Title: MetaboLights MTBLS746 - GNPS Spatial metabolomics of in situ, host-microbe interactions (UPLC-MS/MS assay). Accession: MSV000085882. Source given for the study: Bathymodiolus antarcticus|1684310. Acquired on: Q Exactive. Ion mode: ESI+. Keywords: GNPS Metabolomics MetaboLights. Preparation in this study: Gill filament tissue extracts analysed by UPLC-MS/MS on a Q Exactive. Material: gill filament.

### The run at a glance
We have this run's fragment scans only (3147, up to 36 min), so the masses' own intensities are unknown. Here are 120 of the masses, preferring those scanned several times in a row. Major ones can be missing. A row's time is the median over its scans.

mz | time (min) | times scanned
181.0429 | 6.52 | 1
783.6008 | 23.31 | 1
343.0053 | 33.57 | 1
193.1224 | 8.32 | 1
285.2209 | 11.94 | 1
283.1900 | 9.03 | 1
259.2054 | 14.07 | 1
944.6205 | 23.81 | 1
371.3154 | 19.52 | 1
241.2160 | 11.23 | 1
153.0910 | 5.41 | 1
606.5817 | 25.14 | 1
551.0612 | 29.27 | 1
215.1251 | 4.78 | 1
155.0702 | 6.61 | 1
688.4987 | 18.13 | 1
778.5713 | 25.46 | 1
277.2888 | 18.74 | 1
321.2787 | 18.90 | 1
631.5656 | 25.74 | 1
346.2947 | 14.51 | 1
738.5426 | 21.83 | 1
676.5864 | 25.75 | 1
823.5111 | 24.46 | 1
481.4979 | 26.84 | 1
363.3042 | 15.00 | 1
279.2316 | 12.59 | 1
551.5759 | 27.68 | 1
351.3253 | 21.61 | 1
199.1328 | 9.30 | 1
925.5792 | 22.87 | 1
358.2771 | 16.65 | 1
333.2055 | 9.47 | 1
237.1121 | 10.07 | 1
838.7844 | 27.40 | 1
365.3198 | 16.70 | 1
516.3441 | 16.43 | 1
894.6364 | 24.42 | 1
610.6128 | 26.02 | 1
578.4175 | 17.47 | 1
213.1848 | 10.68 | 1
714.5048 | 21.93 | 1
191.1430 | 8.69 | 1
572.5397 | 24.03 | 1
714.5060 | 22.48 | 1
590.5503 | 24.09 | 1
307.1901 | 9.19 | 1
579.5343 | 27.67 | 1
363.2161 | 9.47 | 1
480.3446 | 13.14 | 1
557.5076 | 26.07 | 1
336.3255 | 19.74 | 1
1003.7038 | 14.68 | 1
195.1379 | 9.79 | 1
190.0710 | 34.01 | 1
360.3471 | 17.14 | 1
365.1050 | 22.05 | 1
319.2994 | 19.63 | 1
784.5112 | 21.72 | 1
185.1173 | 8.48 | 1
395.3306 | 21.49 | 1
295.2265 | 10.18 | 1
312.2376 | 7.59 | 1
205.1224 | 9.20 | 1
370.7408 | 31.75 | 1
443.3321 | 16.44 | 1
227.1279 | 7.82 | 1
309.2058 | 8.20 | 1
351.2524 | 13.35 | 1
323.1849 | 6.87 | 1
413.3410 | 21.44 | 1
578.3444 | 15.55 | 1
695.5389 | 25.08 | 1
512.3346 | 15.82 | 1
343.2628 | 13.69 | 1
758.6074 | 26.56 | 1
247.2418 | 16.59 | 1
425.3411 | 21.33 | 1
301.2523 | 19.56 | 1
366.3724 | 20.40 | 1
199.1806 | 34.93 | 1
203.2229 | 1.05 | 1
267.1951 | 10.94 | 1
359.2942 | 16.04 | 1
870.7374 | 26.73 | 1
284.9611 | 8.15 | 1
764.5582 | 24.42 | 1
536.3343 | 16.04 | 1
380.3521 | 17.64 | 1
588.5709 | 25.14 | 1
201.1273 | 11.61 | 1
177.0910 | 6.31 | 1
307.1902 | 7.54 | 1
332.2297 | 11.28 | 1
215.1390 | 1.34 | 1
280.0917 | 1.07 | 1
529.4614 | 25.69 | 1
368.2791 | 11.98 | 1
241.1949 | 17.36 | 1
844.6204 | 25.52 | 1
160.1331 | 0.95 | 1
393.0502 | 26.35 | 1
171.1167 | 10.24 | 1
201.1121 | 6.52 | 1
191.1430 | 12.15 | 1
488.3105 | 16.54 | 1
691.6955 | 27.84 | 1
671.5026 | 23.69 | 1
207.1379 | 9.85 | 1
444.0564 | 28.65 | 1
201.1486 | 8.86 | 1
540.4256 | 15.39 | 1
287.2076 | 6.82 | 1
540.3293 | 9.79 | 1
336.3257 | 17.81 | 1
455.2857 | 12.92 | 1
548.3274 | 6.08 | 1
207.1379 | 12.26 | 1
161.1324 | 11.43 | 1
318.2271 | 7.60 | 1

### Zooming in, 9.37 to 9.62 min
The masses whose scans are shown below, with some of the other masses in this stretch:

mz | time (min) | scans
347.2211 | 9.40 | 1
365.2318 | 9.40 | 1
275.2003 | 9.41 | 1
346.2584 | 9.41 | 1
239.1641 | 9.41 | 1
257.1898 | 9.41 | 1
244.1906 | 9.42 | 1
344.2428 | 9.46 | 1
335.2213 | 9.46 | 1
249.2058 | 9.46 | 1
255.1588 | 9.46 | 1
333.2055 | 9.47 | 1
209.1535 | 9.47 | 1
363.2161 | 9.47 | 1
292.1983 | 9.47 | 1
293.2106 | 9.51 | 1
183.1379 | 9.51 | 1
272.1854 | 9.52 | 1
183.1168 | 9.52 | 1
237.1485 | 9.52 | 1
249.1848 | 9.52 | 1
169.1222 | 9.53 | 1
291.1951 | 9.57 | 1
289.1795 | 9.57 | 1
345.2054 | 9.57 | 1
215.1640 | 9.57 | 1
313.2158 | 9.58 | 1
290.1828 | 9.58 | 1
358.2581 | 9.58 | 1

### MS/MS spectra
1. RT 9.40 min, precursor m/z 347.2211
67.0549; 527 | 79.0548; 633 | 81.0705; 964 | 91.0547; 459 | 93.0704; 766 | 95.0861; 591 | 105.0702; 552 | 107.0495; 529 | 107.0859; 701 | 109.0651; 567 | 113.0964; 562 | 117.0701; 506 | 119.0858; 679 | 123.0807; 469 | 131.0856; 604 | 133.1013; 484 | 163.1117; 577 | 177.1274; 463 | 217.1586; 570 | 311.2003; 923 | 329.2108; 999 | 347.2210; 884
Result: Neutral losses: H2O to 329.2108, 2 H2O to 311.2003. Fragments: 119.0858 C9H11+, 107.0859 C8H11+, 93.0704 C7H9+, 81.0705 C6H9+. Composition C21H31O4+; not identified further. Confidence 1.00.

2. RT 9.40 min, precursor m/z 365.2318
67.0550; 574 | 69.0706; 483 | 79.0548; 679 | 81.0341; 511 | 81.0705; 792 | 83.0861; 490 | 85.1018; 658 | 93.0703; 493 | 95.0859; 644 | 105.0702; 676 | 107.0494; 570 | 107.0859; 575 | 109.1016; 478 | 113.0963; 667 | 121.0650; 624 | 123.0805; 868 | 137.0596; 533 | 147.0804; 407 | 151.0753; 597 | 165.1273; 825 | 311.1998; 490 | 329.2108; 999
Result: Neutral losses: 2 H2O to 329.2108. Assigned ions: 165.1273 C11H17O+, 123.0805 C8H11O+, 81.0705 C6H9+, 79.0548 C6H7+. Composition C21H33O5+; not identified further. Confidence 0.98.

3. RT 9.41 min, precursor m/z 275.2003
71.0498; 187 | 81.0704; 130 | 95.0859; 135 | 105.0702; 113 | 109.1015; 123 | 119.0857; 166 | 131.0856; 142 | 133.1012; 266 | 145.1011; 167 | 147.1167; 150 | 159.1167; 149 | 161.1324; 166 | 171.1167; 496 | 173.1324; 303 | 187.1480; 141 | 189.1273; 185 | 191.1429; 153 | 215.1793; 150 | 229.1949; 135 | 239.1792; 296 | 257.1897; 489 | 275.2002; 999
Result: Assigned ions: 257.1897 C18H25O+, 173.1324 C13H17+, 171.1167 C13H15+. Composition C18H27O2+; not identified further. Confidence 1.00.

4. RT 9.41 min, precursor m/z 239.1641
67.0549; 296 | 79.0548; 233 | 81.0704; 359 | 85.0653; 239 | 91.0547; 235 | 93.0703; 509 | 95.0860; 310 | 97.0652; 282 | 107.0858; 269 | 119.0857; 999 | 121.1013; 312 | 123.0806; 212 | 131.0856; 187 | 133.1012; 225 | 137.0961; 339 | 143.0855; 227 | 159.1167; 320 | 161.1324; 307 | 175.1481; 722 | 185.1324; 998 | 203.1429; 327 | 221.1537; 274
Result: Assigned product ions: 185.1324 C14H17+, 175.1481 C13H19+, 119.0857 C9H11+, 93.0703 C7H9+. Composition C14H23O3+; not identified further. Confidence 1.00.

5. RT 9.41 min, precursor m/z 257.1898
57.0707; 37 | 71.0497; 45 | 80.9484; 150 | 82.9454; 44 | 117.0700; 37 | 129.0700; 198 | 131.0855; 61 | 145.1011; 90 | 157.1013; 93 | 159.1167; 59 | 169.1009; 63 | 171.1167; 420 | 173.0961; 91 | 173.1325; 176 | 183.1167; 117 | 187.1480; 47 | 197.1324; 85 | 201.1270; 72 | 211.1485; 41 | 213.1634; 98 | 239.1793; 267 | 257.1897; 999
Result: Peaks explained: 239.1793 C18H23+, 213.1634 C16H21+, 183.1167 C14H15+, 173.1325 C13H17+, 171.1167 C13H15+, 129.0700 C10H9+. Composition C18H25O+; not identified further. Confidence 1.00.

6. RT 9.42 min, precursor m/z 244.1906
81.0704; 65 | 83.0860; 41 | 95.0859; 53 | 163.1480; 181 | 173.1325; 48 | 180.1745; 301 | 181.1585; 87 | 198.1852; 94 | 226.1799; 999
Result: Assigned product ions: 226.1799 C13H24NO2+, 180.1745 C12H22N+, 163.1480 C12H19+. Likely formula C13H25NO3 ([M+H]+, ion C13H26NO3+). Confidence 0.98. Likely class: Fatty Acyls.
Ranked candidates for C13H25NO3 [M+H]+:
13-amino-13-oxotridecanoic acid, NC(=O)CCCCCCCCCCCC(=O)O (in silico) (0.21)
none of these (0.79)

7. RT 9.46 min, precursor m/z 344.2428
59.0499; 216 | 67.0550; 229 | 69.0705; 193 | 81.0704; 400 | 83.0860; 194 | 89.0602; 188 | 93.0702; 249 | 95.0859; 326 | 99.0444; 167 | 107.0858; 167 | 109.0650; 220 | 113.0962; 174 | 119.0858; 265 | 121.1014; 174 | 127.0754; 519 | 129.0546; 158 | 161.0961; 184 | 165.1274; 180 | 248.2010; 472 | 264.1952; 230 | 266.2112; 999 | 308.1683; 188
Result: Assigned product ions: 266.2112 C16H28NO2+, 248.2010 C16H26NO+, 127.0754 C7H11O2+, 81.0704 C6H9+. Ion formula probably C18H34NO5+. Confidence 0.81.

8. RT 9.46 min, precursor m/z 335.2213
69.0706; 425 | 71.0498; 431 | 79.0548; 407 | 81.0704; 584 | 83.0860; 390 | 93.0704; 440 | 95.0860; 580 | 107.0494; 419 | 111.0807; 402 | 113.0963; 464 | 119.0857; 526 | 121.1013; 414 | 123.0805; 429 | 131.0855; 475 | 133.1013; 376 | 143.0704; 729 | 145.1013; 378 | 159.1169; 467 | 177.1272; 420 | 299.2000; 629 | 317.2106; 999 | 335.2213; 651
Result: Neutral losses: H2O to 317.2106, 2 H2O to 299.2000. Assigned product ions: 143.0704 C7H11O3+, 81.0704 C6H9+. Composition C20H31O4+; not identified further. Confidence 1.00.

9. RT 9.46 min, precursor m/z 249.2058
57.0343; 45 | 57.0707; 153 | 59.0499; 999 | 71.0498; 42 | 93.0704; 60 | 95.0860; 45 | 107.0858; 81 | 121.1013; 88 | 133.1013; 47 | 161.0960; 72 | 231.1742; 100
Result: Assigned product ions: 59.0499 C3H7O+, 57.0707 C4H9+. Likely formula C13H28O4 ([M+H]+, ion C13H29O4+). Confidence 0.97. Likely class: Organooxygen compounds.

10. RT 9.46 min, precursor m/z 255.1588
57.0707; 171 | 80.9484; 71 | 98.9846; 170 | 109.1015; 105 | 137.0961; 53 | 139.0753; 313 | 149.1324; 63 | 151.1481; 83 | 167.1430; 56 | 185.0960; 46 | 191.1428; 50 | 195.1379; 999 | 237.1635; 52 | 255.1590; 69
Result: Assigned ions: 195.1379 C12H19O2+, 151.1481 C11H19+, 149.1324 C11H17+, 139.0753 C8H11O2+, 109.1015 C8H13+, 57.0707 C4H9+. Composition C14H23O4+; not identified further. Confidence 0.99.

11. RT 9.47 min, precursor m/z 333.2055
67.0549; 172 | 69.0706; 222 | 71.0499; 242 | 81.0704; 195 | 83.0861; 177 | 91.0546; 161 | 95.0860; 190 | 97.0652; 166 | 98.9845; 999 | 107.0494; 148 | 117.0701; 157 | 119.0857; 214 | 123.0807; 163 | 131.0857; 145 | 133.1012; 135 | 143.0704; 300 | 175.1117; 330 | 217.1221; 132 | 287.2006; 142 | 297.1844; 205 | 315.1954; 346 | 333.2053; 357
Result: Neutral losses: H2O to 315.1954, 2 H2O to 297.1844, CH2O2 to 287.2006. Assigned product ions: 315.1954 C20H27O3+, 175.1117 C12H15O+, 143.0704 C7H11O3+, 119.0857 C9H11+, 71.0499 C4H7O+, 69.0706 C5H9+. Composition C20H29O4+; not identified further. Confidence 0.99.

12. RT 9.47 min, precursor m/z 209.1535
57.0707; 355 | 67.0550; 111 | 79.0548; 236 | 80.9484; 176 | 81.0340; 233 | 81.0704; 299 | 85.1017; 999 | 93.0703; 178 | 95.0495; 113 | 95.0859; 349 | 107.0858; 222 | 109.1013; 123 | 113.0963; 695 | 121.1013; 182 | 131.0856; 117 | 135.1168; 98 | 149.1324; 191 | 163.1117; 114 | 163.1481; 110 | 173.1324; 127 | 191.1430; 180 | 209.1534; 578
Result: Fragment formulas: 113.0963 C7H13O+, 85.1017 C6H13+, 57.0707 C4H9+. Composition C13H21O2+; not identified further. Confidence 0.99.

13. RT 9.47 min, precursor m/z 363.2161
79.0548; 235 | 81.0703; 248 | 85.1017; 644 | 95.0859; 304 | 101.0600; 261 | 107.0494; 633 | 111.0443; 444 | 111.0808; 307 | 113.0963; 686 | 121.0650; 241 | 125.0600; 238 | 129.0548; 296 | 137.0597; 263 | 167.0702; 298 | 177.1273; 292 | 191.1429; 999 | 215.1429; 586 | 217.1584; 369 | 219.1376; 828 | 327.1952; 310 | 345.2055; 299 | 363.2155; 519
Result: Fragment formulas: 219.1376 C14H19O2+, 215.1429 C15H19O+, 191.1429 C13H19O+, 113.0963 C7H13O+, 107.0494 C7H7O+, 85.1017 C6H13+. Composition C21H31O5+; not identified further. Confidence 0.99.

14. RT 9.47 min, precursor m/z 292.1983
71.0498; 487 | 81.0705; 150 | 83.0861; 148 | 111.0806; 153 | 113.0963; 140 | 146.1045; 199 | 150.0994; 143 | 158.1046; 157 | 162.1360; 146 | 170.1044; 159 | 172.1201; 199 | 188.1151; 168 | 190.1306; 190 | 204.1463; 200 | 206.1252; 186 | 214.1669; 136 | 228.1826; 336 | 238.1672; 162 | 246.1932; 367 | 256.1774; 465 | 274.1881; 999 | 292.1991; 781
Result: Neutral losses: H2O to 274.1881, 2 H2O to 256.1774, CH2O2 to 246.1932, CH2O2 + H2O to 228.1826. Ion formula probably C18H27O3+. What was isolated is the M+1 isotope of that ion.

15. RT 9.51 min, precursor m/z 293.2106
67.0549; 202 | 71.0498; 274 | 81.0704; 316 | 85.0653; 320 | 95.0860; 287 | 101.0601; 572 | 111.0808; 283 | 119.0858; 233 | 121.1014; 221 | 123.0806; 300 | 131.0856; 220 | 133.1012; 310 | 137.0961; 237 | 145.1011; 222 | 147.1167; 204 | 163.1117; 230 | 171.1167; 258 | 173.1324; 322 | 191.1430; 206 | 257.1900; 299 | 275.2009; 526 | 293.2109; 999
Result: Assigned ions: 275.2009 C18H27O2+, 173.1324 C13H17+, 101.0601 C5H9O2+. Composition C18H29O3+; not identified further. Confidence 1.00.

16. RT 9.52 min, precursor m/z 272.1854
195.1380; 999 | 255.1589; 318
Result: Fragment formulas: 255.1589 C14H23O4+, 195.1380 C12H19O2+. Composition C14H26NO4+; not identified further. Confidence 1.00.

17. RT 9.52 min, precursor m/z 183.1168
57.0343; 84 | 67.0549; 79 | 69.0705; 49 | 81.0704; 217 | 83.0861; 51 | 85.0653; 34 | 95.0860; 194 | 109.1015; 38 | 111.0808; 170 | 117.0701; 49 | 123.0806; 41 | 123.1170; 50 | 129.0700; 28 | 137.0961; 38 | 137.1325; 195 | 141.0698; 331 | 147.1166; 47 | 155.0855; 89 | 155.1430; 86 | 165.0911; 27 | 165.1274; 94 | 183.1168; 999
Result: Assigned product ions: 155.0855 C12H11+, 141.0698 C11H9+, 95.0860 C7H11+, 81.0704 C6H9+. Composition C14H15+; not identified further. Confidence 0.99.

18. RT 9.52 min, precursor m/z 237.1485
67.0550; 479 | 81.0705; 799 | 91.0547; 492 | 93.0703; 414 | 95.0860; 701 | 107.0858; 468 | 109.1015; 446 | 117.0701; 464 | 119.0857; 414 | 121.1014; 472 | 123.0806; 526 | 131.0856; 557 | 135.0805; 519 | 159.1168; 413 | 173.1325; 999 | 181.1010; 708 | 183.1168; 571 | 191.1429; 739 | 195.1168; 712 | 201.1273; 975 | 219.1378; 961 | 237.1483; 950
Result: Composition C14H21O3+; not identified further. Confidence 1.00.

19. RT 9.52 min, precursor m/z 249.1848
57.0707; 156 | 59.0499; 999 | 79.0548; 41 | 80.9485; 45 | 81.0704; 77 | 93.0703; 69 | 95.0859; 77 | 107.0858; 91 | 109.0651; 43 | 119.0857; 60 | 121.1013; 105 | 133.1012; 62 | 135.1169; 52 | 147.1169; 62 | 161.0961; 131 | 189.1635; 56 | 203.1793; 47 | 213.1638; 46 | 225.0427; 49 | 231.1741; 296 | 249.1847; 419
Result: Composition C16H25O2+; not identified further. Confidence 1.00.

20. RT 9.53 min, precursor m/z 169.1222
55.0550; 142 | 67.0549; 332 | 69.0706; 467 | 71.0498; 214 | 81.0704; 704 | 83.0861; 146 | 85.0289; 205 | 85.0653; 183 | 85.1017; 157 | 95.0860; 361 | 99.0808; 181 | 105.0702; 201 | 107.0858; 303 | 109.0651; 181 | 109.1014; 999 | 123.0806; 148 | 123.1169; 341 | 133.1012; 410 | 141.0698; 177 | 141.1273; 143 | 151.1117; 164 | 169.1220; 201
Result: Fragments: 109.1014 C8H13+, 81.0704 C6H9+, 69.0706 C5H9+. Composition C10H17O2+; not identified further. Confidence 1.00.

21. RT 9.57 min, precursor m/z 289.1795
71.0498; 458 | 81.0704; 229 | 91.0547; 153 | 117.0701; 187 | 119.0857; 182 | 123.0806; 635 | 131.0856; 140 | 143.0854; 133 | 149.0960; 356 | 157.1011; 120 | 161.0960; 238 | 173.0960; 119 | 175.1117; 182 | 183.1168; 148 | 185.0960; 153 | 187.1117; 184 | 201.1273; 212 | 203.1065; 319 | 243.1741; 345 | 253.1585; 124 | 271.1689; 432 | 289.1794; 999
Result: Assigned product ions: 123.0806 C8H11O+, 71.0498 C4H7O+. Composition C18H25O3+; not identified further. Confidence 1.00.

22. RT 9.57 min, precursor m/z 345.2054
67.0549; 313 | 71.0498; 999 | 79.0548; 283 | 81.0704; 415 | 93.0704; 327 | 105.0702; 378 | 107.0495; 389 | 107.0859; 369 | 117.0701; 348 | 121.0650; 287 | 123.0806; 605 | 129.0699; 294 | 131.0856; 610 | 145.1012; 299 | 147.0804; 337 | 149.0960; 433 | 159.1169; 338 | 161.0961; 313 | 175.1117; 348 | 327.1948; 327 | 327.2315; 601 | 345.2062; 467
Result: Fragment formulas: 149.0960 C10H13O+, 131.0856 C10H11+, 123.0806 C8H11O+, 107.0495 C7H7O+, 81.0704 C6H9+, 71.0498 C4H7O+. Composition C21H29O4+; not identified further. Confidence 0.99.

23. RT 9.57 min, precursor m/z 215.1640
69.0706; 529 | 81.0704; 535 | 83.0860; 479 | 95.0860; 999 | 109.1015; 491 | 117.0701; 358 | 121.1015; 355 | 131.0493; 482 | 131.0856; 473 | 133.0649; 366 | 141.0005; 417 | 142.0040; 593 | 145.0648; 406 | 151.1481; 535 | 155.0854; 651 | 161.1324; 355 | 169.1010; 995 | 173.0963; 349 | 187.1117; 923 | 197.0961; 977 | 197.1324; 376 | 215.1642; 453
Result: Neutral losses: 3 H2O to 161.1324, CH2O2 + H2O to 151.1481. Fragments: 151.1481 C11H19+, 95.0860 C7H11+, 81.0704 C6H9+. Ion formula probably C12H23O3+.

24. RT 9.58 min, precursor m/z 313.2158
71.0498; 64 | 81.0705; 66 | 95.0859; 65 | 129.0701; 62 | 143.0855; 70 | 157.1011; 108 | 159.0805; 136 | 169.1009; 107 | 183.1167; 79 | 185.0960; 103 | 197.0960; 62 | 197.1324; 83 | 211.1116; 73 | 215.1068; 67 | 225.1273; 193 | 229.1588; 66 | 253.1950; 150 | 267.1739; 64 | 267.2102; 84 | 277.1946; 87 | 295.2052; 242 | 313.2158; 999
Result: Neutral losses: H2O to 295.2052, 2 H2O to 277.1946, CH2O2 to 267.2102, C2H4O2 to 253.1950. Peaks explained: 253.1950 C19H25+, 225.1273 C16H17O+, 185.0960 C13H13O+, 169.1009 C13H13+, 159.0805 C11H11O+, 157.1011 C12H13+. Composition C21H29O2+; not identified further. Confidence 0.99.

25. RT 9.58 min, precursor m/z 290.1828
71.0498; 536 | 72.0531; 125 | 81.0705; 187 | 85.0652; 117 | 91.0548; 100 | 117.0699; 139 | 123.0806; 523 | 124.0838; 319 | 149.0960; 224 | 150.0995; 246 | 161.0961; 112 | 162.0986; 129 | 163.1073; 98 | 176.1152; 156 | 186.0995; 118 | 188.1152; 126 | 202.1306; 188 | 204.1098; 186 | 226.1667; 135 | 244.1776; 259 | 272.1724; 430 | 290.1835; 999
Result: Neutral losses: H2O to 272.1724, CH2O2 to 244.1776, CH2O2 + H2O to 226.1667. Composition C18H25O3+; not identified further. What was isolated is the M+1 isotope of that ion.

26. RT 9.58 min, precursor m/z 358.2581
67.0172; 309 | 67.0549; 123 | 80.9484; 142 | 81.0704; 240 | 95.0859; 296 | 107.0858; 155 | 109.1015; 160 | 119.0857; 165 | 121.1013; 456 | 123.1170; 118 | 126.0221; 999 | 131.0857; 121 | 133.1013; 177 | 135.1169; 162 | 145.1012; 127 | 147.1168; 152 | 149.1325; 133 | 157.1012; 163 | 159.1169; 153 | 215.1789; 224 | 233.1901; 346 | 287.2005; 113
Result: Ion formula probably C19H36NO5+. Confidence 0.53.

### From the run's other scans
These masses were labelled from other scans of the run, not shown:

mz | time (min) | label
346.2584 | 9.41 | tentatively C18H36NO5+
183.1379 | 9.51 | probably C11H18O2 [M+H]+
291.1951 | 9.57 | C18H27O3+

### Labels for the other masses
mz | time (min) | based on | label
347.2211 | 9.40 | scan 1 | C21H31O4+
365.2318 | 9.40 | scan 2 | C21H33O5+
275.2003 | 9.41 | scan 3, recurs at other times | C18H27O2+ (perhaps background, or a peak's tail)
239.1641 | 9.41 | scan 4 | C14H23O3+
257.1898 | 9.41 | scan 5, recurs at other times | C18H25O+ (perhaps background, or a peak's tail)
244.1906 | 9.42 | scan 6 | probably C13H25NO3 [M+H]+
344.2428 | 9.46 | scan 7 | tentatively C18H34NO5+
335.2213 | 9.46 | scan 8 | C20H31O4+
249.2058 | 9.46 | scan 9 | probably C13H28O4 [M+H]+
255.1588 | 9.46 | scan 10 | C14H23O4+
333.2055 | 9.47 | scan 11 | C20H29O4+
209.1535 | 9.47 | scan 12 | C13H21O2+
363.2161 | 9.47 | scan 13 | C21H31O5+
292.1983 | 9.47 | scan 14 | perhaps an isotope peak of C18H27O3+
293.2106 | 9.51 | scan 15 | C18H29O3+
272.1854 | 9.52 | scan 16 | C14H26NO4+
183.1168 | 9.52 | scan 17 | C14H15+
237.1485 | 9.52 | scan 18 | C14H21O3+
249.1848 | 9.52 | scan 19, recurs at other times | C16H25O2+ (perhaps background, or a peak's tail)
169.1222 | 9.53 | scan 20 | C10H17O2+
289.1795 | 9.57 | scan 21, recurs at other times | C18H25O3+ (perhaps background, or a peak's tail)
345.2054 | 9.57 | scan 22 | C21H29O4+
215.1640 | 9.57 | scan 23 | tentatively C12H23O3+
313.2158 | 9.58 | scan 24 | C21H29O2+
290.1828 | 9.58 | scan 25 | perhaps an isotope peak of C18H25O3+
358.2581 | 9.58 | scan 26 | tentatively C19H36NO5+